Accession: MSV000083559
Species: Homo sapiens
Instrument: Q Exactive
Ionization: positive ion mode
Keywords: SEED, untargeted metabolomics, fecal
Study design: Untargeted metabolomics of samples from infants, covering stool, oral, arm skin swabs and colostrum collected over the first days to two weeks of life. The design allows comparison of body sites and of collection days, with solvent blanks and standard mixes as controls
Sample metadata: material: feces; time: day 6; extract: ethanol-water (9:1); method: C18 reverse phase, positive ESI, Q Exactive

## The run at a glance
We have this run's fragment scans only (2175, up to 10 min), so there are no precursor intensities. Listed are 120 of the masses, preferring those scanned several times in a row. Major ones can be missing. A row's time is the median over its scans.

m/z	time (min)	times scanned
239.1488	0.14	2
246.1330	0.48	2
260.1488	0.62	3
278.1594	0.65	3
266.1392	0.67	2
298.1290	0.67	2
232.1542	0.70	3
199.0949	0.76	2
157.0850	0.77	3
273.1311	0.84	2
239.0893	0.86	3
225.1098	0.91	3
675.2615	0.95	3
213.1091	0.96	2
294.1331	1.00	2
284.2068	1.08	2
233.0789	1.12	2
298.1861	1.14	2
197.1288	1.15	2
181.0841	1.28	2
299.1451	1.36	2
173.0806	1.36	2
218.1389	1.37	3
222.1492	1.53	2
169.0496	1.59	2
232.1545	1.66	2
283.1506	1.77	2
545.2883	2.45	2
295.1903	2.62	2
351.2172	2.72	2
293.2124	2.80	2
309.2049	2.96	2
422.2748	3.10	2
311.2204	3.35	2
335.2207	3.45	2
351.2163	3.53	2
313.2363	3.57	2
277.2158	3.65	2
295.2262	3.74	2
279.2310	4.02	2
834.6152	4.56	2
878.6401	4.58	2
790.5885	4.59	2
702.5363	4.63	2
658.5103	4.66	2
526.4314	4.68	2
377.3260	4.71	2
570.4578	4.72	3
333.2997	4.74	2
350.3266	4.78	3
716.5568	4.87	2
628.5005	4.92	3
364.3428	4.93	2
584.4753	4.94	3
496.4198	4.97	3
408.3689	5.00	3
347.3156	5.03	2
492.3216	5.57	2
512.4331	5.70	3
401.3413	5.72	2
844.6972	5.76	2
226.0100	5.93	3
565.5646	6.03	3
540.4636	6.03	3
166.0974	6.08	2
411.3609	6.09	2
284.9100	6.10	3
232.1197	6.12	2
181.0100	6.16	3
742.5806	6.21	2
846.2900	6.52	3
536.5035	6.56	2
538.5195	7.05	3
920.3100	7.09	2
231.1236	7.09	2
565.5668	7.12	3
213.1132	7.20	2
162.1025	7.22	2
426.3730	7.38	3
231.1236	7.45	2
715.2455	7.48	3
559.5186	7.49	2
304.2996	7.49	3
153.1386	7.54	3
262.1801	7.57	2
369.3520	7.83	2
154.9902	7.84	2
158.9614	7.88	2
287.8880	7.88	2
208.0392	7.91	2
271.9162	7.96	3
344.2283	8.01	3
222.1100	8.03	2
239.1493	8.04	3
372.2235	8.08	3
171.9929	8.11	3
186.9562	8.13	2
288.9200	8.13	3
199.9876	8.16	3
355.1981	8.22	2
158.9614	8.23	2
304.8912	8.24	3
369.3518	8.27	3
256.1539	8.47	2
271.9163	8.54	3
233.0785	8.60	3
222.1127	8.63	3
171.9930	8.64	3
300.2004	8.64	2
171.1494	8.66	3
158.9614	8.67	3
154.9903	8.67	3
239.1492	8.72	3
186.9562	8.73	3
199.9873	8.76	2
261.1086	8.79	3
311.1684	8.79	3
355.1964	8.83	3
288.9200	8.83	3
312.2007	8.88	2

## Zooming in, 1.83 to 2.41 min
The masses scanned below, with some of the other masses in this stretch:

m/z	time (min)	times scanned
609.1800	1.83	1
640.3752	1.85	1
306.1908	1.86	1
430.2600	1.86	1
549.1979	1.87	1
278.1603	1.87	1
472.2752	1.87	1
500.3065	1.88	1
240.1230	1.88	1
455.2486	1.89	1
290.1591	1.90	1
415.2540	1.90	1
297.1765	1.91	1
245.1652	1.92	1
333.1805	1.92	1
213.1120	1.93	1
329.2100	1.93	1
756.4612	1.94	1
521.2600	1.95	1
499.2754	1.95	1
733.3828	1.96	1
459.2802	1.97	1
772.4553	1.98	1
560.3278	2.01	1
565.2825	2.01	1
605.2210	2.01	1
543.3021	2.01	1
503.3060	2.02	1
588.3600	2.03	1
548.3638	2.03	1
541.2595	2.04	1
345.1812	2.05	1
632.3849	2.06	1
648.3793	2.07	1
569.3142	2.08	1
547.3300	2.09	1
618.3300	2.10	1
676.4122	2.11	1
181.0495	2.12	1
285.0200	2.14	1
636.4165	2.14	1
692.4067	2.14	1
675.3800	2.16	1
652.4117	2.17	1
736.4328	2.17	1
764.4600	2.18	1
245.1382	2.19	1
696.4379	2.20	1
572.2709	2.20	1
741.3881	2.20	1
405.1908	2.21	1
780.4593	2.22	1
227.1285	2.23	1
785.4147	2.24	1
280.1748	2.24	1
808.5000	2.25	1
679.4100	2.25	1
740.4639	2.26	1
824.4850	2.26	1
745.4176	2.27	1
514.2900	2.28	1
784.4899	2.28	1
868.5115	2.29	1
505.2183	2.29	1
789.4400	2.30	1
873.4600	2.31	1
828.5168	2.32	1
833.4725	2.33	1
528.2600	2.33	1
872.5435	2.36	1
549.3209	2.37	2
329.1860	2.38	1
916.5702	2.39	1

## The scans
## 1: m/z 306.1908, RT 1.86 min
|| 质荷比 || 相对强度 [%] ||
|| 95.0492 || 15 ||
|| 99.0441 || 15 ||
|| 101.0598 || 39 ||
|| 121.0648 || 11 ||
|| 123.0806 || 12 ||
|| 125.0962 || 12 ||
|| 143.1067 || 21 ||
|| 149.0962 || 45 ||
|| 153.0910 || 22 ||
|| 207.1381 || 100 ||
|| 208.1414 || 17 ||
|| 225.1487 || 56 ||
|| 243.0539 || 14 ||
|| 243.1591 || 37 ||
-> C14H28NO6+; most likely C14H24O6 as [M+NH4]+. No structure assigned.
Annotated peaks: 243.1591 = C13H23O4+ | 225.1487 = C13H21O3+ | 207.1381 = C13H19O2+ | 153.0910 = C9H13O2+ | 149.0962 = C10H13O+ | 143.1067 = C8H15O2+ | 125.0962 = C8H13O+ | 123.0806 = C8H11O+ | 121.0648 = C8H9O+ | 101.0598 = C5H9O2+ | 99.0441 = C5H7O2+ | 95.0492 = C6H7O+

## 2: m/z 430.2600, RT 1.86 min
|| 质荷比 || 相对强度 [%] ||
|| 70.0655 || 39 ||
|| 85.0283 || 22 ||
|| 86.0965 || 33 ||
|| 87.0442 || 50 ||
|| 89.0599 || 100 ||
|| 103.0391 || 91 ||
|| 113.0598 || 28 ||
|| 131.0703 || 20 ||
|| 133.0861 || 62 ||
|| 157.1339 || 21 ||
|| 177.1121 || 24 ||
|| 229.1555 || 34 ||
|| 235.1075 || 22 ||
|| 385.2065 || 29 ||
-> Likely magnesium adduct ion: MgC16H39N4O6Na+.

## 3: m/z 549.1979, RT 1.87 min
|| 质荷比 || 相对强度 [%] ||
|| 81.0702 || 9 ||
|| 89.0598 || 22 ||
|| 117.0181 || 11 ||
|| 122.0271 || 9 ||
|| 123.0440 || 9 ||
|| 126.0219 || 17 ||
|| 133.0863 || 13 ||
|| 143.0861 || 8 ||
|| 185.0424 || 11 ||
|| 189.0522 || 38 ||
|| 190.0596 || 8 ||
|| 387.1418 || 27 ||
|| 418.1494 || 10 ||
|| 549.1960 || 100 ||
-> Small ions: 143.0861 C11H11+, 133.0863 C6H13O3+, 89.0598 C4H9O2+, 81.0702 C6H9+. Possible markers: 133.0863 (polyethylene glycol unit), 89.0598 (polyethylene glycol unit).

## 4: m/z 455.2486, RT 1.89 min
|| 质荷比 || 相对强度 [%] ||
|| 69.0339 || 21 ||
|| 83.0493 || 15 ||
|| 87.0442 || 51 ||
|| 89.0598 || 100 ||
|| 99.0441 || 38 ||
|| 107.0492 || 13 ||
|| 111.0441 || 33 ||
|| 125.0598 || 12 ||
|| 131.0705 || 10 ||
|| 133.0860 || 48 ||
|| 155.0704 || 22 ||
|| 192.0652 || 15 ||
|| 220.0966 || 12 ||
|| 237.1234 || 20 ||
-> Composition C20H39O11+; not identified further.
Annotated peaks: 155.0704 = C8H11O3+ | 133.0860 = C6H13O3+ | 131.0705 = C6H11O3+ | 125.0598 = C7H9O2+ | 111.0441 = C6H7O2+ | 107.0492 = C7H7O+ | 99.0441 = C5H7O2+ | 89.0598 = C4H9O2+ | 87.0442 = C4H7O2+ | 83.0493 = C5H7O+ | 69.0339 = C4H5O+

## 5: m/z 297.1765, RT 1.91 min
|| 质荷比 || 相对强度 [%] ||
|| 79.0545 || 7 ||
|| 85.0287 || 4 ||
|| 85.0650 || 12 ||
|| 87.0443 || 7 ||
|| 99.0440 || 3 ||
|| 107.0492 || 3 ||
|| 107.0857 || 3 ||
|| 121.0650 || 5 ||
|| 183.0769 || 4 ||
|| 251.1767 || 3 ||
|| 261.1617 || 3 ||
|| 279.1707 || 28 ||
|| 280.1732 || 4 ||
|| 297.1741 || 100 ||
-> Small ions: 87.0443 C4H7O2+, 85.0650 C5H9O+, 85.0287 C4H5O2+, 79.0545 C6H7+.

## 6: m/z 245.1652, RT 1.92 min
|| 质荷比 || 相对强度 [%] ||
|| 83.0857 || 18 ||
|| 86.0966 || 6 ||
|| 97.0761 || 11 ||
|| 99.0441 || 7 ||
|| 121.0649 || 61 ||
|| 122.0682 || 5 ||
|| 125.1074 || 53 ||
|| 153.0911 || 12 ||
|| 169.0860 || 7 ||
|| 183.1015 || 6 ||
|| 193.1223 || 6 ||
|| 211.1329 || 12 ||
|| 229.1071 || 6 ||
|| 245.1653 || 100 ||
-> Ion formula probably C15H21N2O+. A better scan would help confirm this.
Annotated peaks: 245.1653 = precursor | 125.1074 = C7H13N2+ | 121.0649 = C8H9O+ | 97.0761 = C5H9N2+ | 86.0966 = C5H12N+ | 83.0857 = C6H11+

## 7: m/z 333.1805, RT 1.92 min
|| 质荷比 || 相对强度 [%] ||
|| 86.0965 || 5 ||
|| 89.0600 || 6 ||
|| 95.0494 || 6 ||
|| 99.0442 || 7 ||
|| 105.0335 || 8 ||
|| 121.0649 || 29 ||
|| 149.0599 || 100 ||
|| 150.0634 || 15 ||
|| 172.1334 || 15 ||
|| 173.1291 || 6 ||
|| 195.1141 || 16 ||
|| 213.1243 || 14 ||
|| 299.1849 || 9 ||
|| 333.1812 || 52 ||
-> C18H25N2O4+; most likely C18H24N2O4 as [M+H]+. No structure assigned.
Annotated peaks: 333.1812 = precursor | 213.1243 = C10H17N2O3+ | 173.1291 = C8H17N2O2+ | 172.1334 = C9H18NO2+ | 149.0599 = C9H9O2+ | 121.0649 = C8H9O+ | 105.0335 = C7H5O+ | 99.0442 = C5H7O2+ | 95.0494 = C6H7O+ | 86.0965 = C5H12N+

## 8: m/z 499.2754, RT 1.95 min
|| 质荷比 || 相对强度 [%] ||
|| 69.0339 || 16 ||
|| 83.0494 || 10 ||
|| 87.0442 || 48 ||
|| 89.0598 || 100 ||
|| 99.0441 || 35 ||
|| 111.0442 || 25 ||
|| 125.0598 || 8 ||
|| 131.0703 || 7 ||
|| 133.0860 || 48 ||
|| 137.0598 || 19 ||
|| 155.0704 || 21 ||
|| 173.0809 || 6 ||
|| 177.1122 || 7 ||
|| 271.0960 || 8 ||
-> C22H43O12+; most likely C22H42O12 as [M+H]+. No structure assigned.
Annotated peaks: 271.0960 = C16H15O4+ | 177.1122 = C8H17O4+ | 173.0809 = C8H13O4+ | 155.0704 = C8H11O3+ | 137.0598 = C8H9O2+ | 133.0860 = C6H13O3+ | 131.0703 = C6H11O3+ | 125.0598 = C7H9O2+ | 111.0442 = C6H7O2+ | 99.0441 = C5H7O2+ | 89.0598 = C4H9O2+ | 87.0442 = C4H7O2+ | 83.0494 = C5H7O+ | 69.0339 = C4H5O+
Candidates for C22H42O12 [M+H]+, with the chance of each: 43% OCCOCCOCCOCCOC1COC2C(OCCOCCOCCOCCO)COC12 | 11% O=C(CCCCC(=O)OCCOCCOCCOCCO)OCCOCCOCCOCCO | 46% none of these

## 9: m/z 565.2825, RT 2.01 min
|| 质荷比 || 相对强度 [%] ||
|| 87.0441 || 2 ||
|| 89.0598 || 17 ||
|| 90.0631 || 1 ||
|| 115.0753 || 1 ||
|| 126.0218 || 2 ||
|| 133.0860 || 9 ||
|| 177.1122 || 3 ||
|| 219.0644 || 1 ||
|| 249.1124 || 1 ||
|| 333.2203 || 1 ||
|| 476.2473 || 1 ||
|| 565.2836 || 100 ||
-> C24H46NaO13+; most likely C24H46O13 as [M+Na]+. No structure assigned. Another ion of the same compound would help confirm this.
Annotated peaks: 565.2836 = precursor | 249.1124 = C14H17O4+ | 177.1122 = C8H17O4+ | 133.0860 = C6H13O3+ | 115.0753 = C6H11O2+ | 89.0598 = C4H9O2+ | 87.0441 = C4H7O2+

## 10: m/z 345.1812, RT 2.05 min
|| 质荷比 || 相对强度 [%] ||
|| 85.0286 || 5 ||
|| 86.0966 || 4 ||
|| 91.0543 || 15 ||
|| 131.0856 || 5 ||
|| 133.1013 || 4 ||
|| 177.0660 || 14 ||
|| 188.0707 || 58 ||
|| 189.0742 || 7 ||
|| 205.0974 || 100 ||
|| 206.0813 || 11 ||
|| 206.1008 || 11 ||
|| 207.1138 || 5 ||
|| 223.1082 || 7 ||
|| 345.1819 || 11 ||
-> C19H25N2O4+; most likely C19H24N2O4 as [M+H]+. No structure assigned.
Annotated peaks: 345.1819 = precursor | 223.1082 = C11H15N2O3+ | 207.1138 = C11H15N2O2+ | 206.0813 = C11H12NO3+ | 205.0974 = C11H13N2O2+ | 188.0707 = C11H10NO2+ | 177.0660 = C9H9N2O2+ | 133.1013 = C10H13+ | 131.0856 = C10H11+ | 91.0543 = C7H7+ | 86.0966 = C5H12N+ | 85.0286 = C4H5O2+
Candidates for C19H24N2O4 [M+H]+, with the chance of each: 15% CC(CC(O)c1ccccc1)NCC(O)c1ccc(O)c(C(N)=O)c1 (in silico) | 85% none of these

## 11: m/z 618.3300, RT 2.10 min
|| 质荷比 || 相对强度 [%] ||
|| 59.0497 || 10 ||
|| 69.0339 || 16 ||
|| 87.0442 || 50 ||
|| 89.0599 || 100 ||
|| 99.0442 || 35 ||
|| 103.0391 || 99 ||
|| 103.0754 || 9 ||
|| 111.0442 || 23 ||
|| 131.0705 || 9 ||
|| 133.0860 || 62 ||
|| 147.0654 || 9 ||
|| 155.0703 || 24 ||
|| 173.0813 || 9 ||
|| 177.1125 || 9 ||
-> C26H52NO15+; most likely C26H48O15 as [M+NH4]+. No structure assigned.
Annotated peaks: 177.1125 = C8H17O4+ | 173.0813 = C8H13O4+ | 155.0703 = C8H11O3+ | 147.0654 = C6H11O4+ | 133.0860 = C6H13O3+ | 131.0705 = C6H11O3+ | 111.0442 = C6H7O2+ | 103.0754 = C5H11O2+ | 103.0391 = C4H7O3+ | 99.0442 = C5H7O2+ | 89.0599 = C4H9O2+ | 87.0442 = C4H7O2+ | 69.0339 = C4H5O+ | 59.0497 = C3H7O+

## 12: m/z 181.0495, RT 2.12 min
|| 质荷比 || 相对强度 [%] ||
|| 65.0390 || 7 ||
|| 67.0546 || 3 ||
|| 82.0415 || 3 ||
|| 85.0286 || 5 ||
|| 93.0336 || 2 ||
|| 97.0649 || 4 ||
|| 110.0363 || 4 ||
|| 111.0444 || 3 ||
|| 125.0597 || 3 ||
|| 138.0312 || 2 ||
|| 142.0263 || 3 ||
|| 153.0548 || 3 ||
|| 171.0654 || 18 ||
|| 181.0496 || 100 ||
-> Tentatively Syringic acid, COc1cc(C(=O)O)cc(OC)c1O (C9H10O5, [M+H-H2O]+).
Annotated peaks: 181.0496 = precursor | 153.0548 = C8H9O3+ | 142.0263 = C6H6O4+• | 138.0312 = C7H6O3+• | 125.0597 = C7H9O2+ | 111.0444 = C6H7O2+ | 110.0363 = C6H6O2+• | 97.0649 = C6H9O+ | 93.0336 = C6H5O+ | 85.0286 = C4H5O2+ | 67.0546 = C5H7+ | 65.0390 = C5H5+
Candidates for C9H10O5 [M+H-H2O]+, with the chance of each: 57% Syringic acid, COc1cc(C(=O)O)cc(OC)c1O | 5% 3-Hydroxy-4,5-dimethoxybenzoic acid, COc1cc(C(=O)O)cc(O)c1OC | 38% none of these

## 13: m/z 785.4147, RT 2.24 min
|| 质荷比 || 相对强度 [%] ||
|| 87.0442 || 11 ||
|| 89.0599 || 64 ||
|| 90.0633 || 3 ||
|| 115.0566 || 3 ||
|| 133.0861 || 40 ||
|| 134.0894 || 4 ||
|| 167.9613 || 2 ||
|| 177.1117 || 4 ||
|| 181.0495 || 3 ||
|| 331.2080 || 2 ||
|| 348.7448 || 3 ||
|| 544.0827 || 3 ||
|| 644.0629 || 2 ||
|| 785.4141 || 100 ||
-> Small ions: 133.0861 C6H13O3+, 89.0599 C4H9O2+, 87.0442 C4H7O2+. Possible markers: 133.0861 (polyethylene glycol unit), 89.0599 (polyethylene glycol unit).

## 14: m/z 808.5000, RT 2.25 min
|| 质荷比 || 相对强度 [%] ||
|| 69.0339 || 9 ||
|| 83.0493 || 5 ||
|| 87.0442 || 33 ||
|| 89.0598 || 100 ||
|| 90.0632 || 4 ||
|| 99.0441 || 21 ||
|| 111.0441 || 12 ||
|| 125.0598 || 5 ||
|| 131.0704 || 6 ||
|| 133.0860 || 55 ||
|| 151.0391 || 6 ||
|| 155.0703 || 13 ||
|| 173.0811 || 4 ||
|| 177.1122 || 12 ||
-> Small ions: 131.0704 C6H11O3+, 125.0598 C7H9O2+, 111.0441 C6H7O2+, 99.0441 C5H7O2+, 89.0598 C4H9O2+, 87.0442 C4H7O2+, 83.0493 C5H7O+, 69.0339 C4H5O+. Possible markers: 89.0598 (polyethylene glycol unit).

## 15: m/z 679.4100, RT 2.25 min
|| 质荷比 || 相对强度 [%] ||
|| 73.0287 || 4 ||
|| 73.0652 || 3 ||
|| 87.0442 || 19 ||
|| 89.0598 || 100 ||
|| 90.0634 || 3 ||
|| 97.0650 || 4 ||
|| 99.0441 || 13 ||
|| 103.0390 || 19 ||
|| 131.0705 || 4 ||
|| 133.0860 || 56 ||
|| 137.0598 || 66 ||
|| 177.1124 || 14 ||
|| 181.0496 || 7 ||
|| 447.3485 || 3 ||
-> Likely HO-PEG15-OH, OCCOCCOCCOCCOCCOCCOCCOCCOCCOCCOCCOCCOCCOCCOCCO (C30H62O16, [M+H]+).
Annotated peaks: 181.0496 = C9H9O4+ | 177.1124 = C8H17O4+ (*CCOCCOCCOCCO) | 137.0598 = C8H9O2+ | 133.0860 = C6H13O3+ (*CCOCCOCCO) | 131.0705 = C6H11O3+ | 103.0390 = C4H7O3+ | 99.0441 = C5H7O2+ | 97.0650 = C6H9O+ | 89.0598 = C4H9O2+ (*CCOCCO) | 87.0442 = C4H7O2+
Candidates for C30H62O16 [M+H]+, with the chance of each: 82% HO-PEG15-OH, OCCOCCOCCOCCOCCOCCOCCOCCOCCOCCOCCOCCOCCOCCOCCO | 18% none of these

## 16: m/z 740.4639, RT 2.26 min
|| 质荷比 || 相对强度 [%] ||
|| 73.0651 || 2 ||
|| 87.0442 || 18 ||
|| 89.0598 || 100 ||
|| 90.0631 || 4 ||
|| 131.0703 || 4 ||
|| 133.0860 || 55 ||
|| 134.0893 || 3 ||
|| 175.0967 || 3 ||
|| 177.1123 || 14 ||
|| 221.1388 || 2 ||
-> Likely HO-PEG16-OH, OCCOCCOCCOCCOCCOCCOCCOCCOCCOCCOCCOCCOCCOCCOCCOCCO (C32H66O17, [M+NH4]+). Likely class: Organooxygen compounds.
Annotated peaks: 177.1123 = C8H17O4+ (*CCOCCOCCOCCO) | 133.0860 = C6H13O3+ (*CCOCCOCCO) | 131.0703 = C6H11O3+ | 89.0598 = C4H9O2+ (*CCOCCO) | 87.0442 = C4H7O2+
Candidates for C32H66O17 [M+NH4]+, with the chance of each: 84% HO-PEG16-OH, OCCOCCOCCOCCOCCOCCOCCOCCOCCOCCOCCOCCOCCOCCOCCOCCO | 16% none of these

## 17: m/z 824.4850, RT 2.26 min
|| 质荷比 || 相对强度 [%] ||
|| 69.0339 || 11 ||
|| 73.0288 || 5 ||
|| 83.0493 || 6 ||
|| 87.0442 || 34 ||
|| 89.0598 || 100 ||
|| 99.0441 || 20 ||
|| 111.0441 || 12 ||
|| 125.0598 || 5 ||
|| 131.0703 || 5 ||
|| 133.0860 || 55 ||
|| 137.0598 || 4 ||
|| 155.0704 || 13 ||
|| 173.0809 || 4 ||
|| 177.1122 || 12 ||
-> Ion formula probably C36H74NO19+.
Annotated peaks: 177.1122 = C8H17O4+ | 155.0704 = C8H11O3+ | 133.0860 = C6H13O3+ | 131.0703 = C6H11O3+ | 125.0598 = C7H9O2+ | 111.0441 = C6H7O2+ | 99.0441 = C5H7O2+ | 89.0598 = C4H9O2+ | 87.0442 = C4H7O2+ | 83.0493 = C5H7O+ | 73.0288 = C3H5O2+ | 69.0339 = C4H5O+
Candidates for C36H70O19 [M+NH4]+, with the chance of each: 9% OCCOCCOCCOCCOCCOCCOCCOCCOC1COC2C(OCCOCCOCCOCCOCCOCCOCCO)COC12 (in silico) | 3% OCCOCCOCCOCCOCCOCCOCCOCCOCCOC1COC2C(OCCOCCOCCOCCOCCOCCO)COC12 (in silico) | 88% none of these

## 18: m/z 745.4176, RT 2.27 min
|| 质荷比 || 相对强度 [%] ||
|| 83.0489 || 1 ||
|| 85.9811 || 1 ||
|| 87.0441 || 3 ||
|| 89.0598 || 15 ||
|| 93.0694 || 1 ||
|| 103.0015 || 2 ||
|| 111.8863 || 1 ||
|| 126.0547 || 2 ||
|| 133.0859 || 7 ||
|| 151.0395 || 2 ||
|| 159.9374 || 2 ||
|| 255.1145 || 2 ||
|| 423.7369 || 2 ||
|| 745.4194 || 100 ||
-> Comes out with scan 16, and the two masses fit one molecule, C32H66O17, as [M+NH4]+ there and [M+Na]+ here. [M+Na]+ of C32H66O17; a weak lead is HO-PEG16-OH, OCCOCCOCCOCCOCCOCCOCCOCCOCCOCCOCCOCCOCCOCCOCCOCCO or something close to it.
Annotated peaks: 745.4194 = precursor | 151.0395 = C8H7O3+ | 133.0859 = C6H13O3+ | 93.0694 = C7H9+ | 89.0598 = C4H9O2+ | 87.0441 = C4H7O2+ | 83.0489 = C5H7O+
Candidates for C32H66O17 [M+Na]+, with the chance of each: 46% HO-PEG16-OH, OCCOCCOCCOCCOCCOCCOCCOCCOCCOCCOCCOCCOCCOCCOCCOCCO | 54% none of these

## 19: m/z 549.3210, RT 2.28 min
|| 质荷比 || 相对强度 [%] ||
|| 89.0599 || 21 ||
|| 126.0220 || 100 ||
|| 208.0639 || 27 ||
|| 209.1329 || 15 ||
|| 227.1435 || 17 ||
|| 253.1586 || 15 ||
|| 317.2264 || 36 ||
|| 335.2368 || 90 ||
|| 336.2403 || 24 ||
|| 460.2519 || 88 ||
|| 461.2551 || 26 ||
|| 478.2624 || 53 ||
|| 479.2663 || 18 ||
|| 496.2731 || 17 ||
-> Ion formula probably C26H49N2O8S+. Another ion of the same compound would help confirm this.
Annotated peaks: 496.2731 = C26H42NO6S+ | 478.2624 = C26H40NO5S+ | 460.2519 = C26H38NO4S+ | 317.2264 = C16H33N2O2S+ | 227.1435 = C16H19O+ | 208.0639 = C7H14NO4S+ | 126.0220 = C2H8NO3S+ | 89.0599 = C4H9O2+

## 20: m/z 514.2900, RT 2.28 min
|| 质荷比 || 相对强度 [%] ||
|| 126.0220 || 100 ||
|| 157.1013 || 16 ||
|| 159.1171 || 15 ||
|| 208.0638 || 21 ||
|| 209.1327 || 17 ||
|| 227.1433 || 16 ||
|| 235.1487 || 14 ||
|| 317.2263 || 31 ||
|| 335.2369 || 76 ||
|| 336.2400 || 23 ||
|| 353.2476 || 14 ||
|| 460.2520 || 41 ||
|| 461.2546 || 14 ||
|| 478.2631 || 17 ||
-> Small ions: 159.1171 C12H15+, 157.1013 C12H13+.

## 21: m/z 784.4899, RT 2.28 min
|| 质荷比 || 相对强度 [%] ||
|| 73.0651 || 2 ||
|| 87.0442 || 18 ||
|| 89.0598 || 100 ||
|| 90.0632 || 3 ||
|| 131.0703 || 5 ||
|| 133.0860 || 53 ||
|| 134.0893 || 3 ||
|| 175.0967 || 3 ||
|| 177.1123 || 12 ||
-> Likely HO-PEG17-OH, OCCOCCOCCOCCOCCOCCOCCOCCOCCOCCOCCOCCOCCOCCOCCOCCOCCO (C34H70O18, [M+NH4]+).
Annotated peaks: 177.1123 = C8H17O4+ (*CCOCCOCCOCCO) | 133.0860 = C6H13O3+ (*CCOCCOCCO) | 131.0703 = C6H11O3+ | 89.0598 = C4H9O2+ (*CCOCCO) | 87.0442 = C4H7O2+
Candidates for C34H70O18 [M+NH4]+, with the chance of each: 87% HO-PEG17-OH, OCCOCCOCCOCCOCCOCCOCCOCCOCCOCCOCCOCCOCCOCCOCCOCCOCCO | 13% none of these

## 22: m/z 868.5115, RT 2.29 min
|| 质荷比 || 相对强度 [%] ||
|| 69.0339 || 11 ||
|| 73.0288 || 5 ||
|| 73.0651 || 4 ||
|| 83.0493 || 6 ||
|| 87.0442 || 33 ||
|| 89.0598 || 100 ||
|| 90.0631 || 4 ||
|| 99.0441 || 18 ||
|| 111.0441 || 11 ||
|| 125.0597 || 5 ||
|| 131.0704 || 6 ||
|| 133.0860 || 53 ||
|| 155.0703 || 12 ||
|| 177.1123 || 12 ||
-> Small ions: 131.0704 C6H11O3+, 111.0441 C6H7O2+, 99.0441 C5H7O2+, 89.0598 C4H9O2+, 87.0442 C4H7O2+, 83.0493 C5H7O+, 69.0339 C4H5O+. Possible markers: 89.0598 (polyethylene glycol unit).

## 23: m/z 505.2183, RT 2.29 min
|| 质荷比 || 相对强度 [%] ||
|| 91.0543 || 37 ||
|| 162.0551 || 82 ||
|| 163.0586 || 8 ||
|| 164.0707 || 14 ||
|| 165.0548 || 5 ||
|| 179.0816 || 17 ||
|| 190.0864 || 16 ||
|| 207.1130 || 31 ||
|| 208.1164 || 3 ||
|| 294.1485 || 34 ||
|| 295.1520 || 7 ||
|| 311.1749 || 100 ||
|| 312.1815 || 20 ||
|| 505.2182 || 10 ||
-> [M+H]+ of C25H32N2O9; a weak lead is CC(CCc1ccccc1)NCC(OC1OC(C(=O)O)C(O)C(O)C1O)c1ccc(O)c(C(N)=O)c1 or something close to it.
Annotated peaks: 505.2182 = precursor | 312.1815 = C16H26NO5+ | 311.1749 = C19H23N2O2+ | 294.1485 = C19H20NO2+ | 207.1130 = C11H15N2O2+ | 190.0864 = C11H12NO2+ | 179.0816 = C9H11N2O2+ | 165.0548 = C9H9O3+ | 164.0707 = C9H10NO2+ | 162.0551 = C9H8NO2+ | 91.0543 = C7H7+

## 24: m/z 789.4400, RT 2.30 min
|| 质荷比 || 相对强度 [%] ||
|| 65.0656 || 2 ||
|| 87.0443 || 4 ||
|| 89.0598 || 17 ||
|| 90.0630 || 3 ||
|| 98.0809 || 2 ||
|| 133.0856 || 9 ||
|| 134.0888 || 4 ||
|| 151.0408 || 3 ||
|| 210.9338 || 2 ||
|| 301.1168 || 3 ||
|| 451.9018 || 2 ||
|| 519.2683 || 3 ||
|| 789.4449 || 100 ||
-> Small ions: 89.0598 C4H9O2+, 87.0443 C4H7O2+. Possible markers: 89.0598 (polyethylene glycol unit).

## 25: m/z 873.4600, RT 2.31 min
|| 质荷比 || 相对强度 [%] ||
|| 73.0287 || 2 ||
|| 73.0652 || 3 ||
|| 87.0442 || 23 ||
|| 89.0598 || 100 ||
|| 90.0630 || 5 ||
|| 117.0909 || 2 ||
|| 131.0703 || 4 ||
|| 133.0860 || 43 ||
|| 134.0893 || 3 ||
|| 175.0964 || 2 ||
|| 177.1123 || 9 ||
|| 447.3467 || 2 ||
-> Small ions: 89.0598 C4H9O2+, 87.0442 C4H7O2+. Possible markers: 89.0598 (polyethylene glycol unit).

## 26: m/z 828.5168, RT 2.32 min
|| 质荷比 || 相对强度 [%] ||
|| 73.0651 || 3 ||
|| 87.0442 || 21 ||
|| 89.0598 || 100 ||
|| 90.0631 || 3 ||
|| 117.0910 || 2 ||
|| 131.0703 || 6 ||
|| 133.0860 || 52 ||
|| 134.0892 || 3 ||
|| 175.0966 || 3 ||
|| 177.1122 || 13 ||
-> Likely OCCOCCOCCOCCOCCOCCOCCOCCOCCOCCOCCOCCOCCOCCOCCOCCOCCOCCO (C36H74O19, [M+NH4]+).
Annotated peaks: 177.1122 = C8H17O4+ (*CCOCCOCCOCCO) | 133.0860 = C6H13O3+ (*CCOCCOCCO) | 131.0703 = C6H11O3+ | 89.0598 = C4H9O2+ (*CCOCCO) | 87.0442 = C4H7O2+
Candidates for C36H74O19 [M+NH4]+, with the chance of each: 70% OCCOCCOCCOCCOCCOCCOCCOCCOCCOCCOCCOCCOCCOCCOCCOCCOCCOCCO | 30% none of these

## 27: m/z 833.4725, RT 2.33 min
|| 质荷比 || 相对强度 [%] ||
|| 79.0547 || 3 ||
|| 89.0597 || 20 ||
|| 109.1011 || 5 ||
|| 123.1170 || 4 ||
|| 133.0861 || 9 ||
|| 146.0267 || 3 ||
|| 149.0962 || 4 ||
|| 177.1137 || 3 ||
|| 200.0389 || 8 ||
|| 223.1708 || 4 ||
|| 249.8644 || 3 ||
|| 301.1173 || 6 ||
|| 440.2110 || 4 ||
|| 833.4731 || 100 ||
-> Elutes with scan 26, and together they fit one molecule, C36H74O19, as [M+NH4]+ there and [M+Na]+ here. The ion is then C36H74NaO19+.
Annotated peaks: 833.4731 = precursor | 149.0962 = C10H13O+ | 133.0861 = C6H13O3+ | 123.1170 = C9H15+ | 109.1011 = C8H13+ | 89.0597 = C4H9O2+ | 79.0547 = C6H7+

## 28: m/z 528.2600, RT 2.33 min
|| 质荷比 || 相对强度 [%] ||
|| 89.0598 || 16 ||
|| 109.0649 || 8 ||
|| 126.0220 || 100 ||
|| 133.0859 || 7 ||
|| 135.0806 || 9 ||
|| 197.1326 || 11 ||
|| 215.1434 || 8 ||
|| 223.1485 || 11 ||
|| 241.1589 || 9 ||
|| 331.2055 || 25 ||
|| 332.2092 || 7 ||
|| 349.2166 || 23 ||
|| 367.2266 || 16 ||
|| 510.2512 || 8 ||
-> Ion formula probably C26H42NO8S+. Another ion of the same compound would help confirm this.
Annotated peaks: 510.2512 = C26H40NO7S+ | 367.2266 = C24H31O3+ | 349.2166 = C24H29O2+ | 331.2055 = C24H27O+ | 241.1589 = C17H21O+ | 223.1485 = C17H19+ | 215.1434 = C15H19O+ | 197.1326 = C15H17+ | 135.0806 = C9H11O+ | 133.0859 = C6H13O3+ | 126.0220 = C2H8NO3S+ | 109.0649 = C7H9O+ | 89.0598 = C4H9O2+

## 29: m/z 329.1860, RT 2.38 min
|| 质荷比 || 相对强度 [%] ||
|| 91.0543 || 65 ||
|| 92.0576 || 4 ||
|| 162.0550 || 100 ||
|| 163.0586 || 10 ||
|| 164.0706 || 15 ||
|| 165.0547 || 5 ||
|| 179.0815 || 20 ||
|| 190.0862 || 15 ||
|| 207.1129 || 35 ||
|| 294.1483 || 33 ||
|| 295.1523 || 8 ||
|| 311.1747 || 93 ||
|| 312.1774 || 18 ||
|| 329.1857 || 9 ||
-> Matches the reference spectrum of labetalol. Formula C19H24N2O3, ion [M+H]+, structure CC(CCc1ccccc1)NCC(O)c1ccc(O)c(C(N)=O)c1.
Annotated peaks: 329.1857 = precursor | 311.1747 = C19H23N2O2+ | 294.1483 = C19H20NO2+ | 207.1129 = C11H15N2O2+ | 190.0862 = C11H12NO2+ | 179.0815 = C9H11N2O2+ | 165.0547 = C9H9O3+ | 164.0706 = C9H10NO2+ | 162.0550 = C9H8NO2+ | 91.0543 = C7H7+ benzyl/tropylium

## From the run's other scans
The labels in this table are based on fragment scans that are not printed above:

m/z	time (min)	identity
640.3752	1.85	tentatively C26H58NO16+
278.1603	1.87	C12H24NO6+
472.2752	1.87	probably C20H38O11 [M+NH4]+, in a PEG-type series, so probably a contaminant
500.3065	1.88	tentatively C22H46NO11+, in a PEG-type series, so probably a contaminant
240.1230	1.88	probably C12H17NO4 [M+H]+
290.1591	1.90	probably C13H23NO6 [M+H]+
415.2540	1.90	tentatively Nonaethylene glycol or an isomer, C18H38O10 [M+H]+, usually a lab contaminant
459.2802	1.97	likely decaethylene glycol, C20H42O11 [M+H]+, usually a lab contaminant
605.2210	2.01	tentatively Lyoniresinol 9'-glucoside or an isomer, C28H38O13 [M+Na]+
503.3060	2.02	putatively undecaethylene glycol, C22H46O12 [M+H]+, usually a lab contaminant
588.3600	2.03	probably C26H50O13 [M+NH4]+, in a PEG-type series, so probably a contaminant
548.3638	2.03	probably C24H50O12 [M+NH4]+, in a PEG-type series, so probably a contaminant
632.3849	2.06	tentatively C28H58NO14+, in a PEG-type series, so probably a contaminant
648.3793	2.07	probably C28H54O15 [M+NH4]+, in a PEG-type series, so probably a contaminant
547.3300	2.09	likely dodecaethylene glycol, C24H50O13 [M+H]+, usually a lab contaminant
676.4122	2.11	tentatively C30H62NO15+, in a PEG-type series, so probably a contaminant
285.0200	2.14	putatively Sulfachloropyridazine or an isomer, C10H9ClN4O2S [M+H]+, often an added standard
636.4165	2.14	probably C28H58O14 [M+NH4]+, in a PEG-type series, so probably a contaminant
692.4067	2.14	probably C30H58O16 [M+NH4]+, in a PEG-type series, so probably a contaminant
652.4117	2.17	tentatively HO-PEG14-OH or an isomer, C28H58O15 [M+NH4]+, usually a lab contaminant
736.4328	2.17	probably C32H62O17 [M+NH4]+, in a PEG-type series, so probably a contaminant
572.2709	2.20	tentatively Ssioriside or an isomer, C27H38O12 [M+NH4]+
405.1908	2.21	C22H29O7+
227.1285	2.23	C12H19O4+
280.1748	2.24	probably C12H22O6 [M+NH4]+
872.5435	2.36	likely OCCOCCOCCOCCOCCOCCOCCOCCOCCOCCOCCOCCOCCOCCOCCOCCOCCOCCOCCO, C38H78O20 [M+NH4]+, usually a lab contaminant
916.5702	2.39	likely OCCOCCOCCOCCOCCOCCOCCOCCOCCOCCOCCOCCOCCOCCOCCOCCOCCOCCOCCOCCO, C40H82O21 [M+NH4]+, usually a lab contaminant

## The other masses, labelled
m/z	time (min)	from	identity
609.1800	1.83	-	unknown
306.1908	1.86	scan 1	probably C14H24O6 [M+NH4]+
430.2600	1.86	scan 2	probably a magnesium adduct ion
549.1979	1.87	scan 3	unknown
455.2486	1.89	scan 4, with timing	probably [M+H]+ of the molecule that gives 472.2752 (C20H38O11), in a PEG-type series, so probably a contaminant
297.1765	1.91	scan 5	unknown
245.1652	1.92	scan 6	tentatively C15H21N2O+
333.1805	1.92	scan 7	probably C18H24N2O4 [M+H]+
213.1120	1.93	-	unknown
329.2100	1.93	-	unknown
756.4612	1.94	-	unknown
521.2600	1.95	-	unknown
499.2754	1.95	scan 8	probably C22H42O12 [M+H]+, in a PEG-type series, so probably a contaminant
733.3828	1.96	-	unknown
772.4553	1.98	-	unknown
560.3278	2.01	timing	probably [M+NH4]+ of the molecule that gives 565.2825 (C24H46O13)
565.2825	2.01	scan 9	probably C24H46O13 [M+Na]+
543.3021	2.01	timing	probably [M+H]+ of the molecule that gives 565.2825 (C24H46O13)
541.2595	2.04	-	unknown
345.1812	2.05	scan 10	probably C19H24N2O4 [M+H]+
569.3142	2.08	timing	probably [M+Na]+ of the molecule that gives 547.3300 (likely dodecaethylene glycol), usually a lab contaminant
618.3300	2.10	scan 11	probably C26H48O15 [M+NH4]+
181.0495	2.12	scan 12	tentatively Syringic acid, C9H10O5 [M+H-H2O]+
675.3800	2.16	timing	probably [M+H]+ of the molecule that gives 692.4067 (C30H58O16), in a PEG-type series, so probably a contaminant
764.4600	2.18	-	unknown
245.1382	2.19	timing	probably [M+H-H2O]+ of the molecule that gives 280.1748 (C12H22O6)
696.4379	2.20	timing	probably [M+NH4]+ of the molecule that gives 679.4100 (likely HO-PEG15-OH), usually a lab contaminant
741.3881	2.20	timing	probably [M+Na]+ of the molecule that gives 736.4328 (C32H62O17), in a PEG-type series, so probably a contaminant
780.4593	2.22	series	likely a PEG-type polymer or detergent, in a series 44.026 Da apart in neutral mass
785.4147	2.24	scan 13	unknown
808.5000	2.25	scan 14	unknown
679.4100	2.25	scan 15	likely HO-PEG15-OH, C30H62O16 [M+H]+, usually a lab contaminant
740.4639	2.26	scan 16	likely HO-PEG16-OH, C32H66O17 [M+NH4]+, usually a lab contaminant
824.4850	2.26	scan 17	tentatively C36H74NO19+, in a PEG-type series, so probably a contaminant
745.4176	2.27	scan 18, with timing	probably [M+Na]+ of the molecule that gives 740.4639 (likely HO-PEG16-OH), usually a lab contaminant
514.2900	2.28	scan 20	unknown
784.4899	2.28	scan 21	likely HO-PEG17-OH, C34H70O18 [M+NH4]+, usually a lab contaminant
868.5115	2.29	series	likely a PEG-type polymer or detergent, in a series 44.026 Da apart in neutral mass
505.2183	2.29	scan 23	tentatively CC(CCc1ccccc1)NCC(OC1OC(C(=O)O)C(O)C(O)C1O)c1ccc(O)c(C(N)=O)c1 or an isomer, C25H32N2O9 [M+H]+
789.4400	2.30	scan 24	unknown
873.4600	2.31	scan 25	unknown
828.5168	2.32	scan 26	likely OCCOCCOCCOCCOCCOCCOCCOCCOCCOCCOCCOCCOCCOCCOCCOCCOCCOCCO, C36H74O19 [M+NH4]+, usually a lab contaminant
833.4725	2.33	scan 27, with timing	probably [M+Na]+ of the molecule that gives 828.5168 (C36H74O19), usually a lab contaminant
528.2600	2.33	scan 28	tentatively C26H42NO8S+
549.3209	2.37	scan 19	tentatively C26H49N2O8S+
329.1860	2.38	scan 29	putatively labetalol, C19H24N2O3 [M+H]+

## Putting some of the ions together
- At 1.87 min, 2 masses probably come from one molecule, C20H38O11, in a PEG-type series, so probably a contaminant: 472.2752 [M+NH4]+ and 455.2486 [M+H]+.
- At 2.01 min, 3 masses probably come from one molecule, C24H46O13: 565.2825 [M+Na]+, 543.3021 [M+H]+ and 560.3278 [M+NH4]+.
- At 2.09 min, 2 masses probably come from one molecule, likely dodecaethylene glycol (C24H50O13), usually a lab contaminant: 547.3300 [M+H]+ and 569.3142 [M+Na]+.
- At 2.14 min, 2 masses probably come from one molecule, C30H58O16, in a PEG-type series, so probably a contaminant: 692.4067 [M+NH4]+ and 675.3800 [M+H]+.
- At 2.17 min, 2 masses probably come from one molecule, C32H62O17, in a PEG-type series, so probably a contaminant: 736.4328 [M+NH4]+ and 741.3881 [M+Na]+.
- At 2.24 min, 2 masses probably come from one molecule, C12H22O6: 280.1748 [M+NH4]+ and 245.1382 [M+H-H2O]+.
- At 2.25 min, 2 masses probably come from one molecule, likely HO-PEG15-OH (C30H62O16), usually a lab contaminant: 679.4100 [M+H]+ and 696.4379 [M+NH4]+.
- At 2.26 min, 2 masses probably come from one molecule, likely HO-PEG16-OH (C32H66O17), usually a lab contaminant: 740.4639 [M+NH4]+ and 745.4176 [M+Na]+.
- At 2.32 min, 2 masses probably come from one molecule, likely OCCOCCOCCOCCOCCOCCOCCOCCOCCOCCOCCOCCOCCOCCOCCOCCOCCOCCO (C36H74O19), usually a lab contaminant: 828.5168 [M+NH4]+ and 833.4725 [M+Na]+.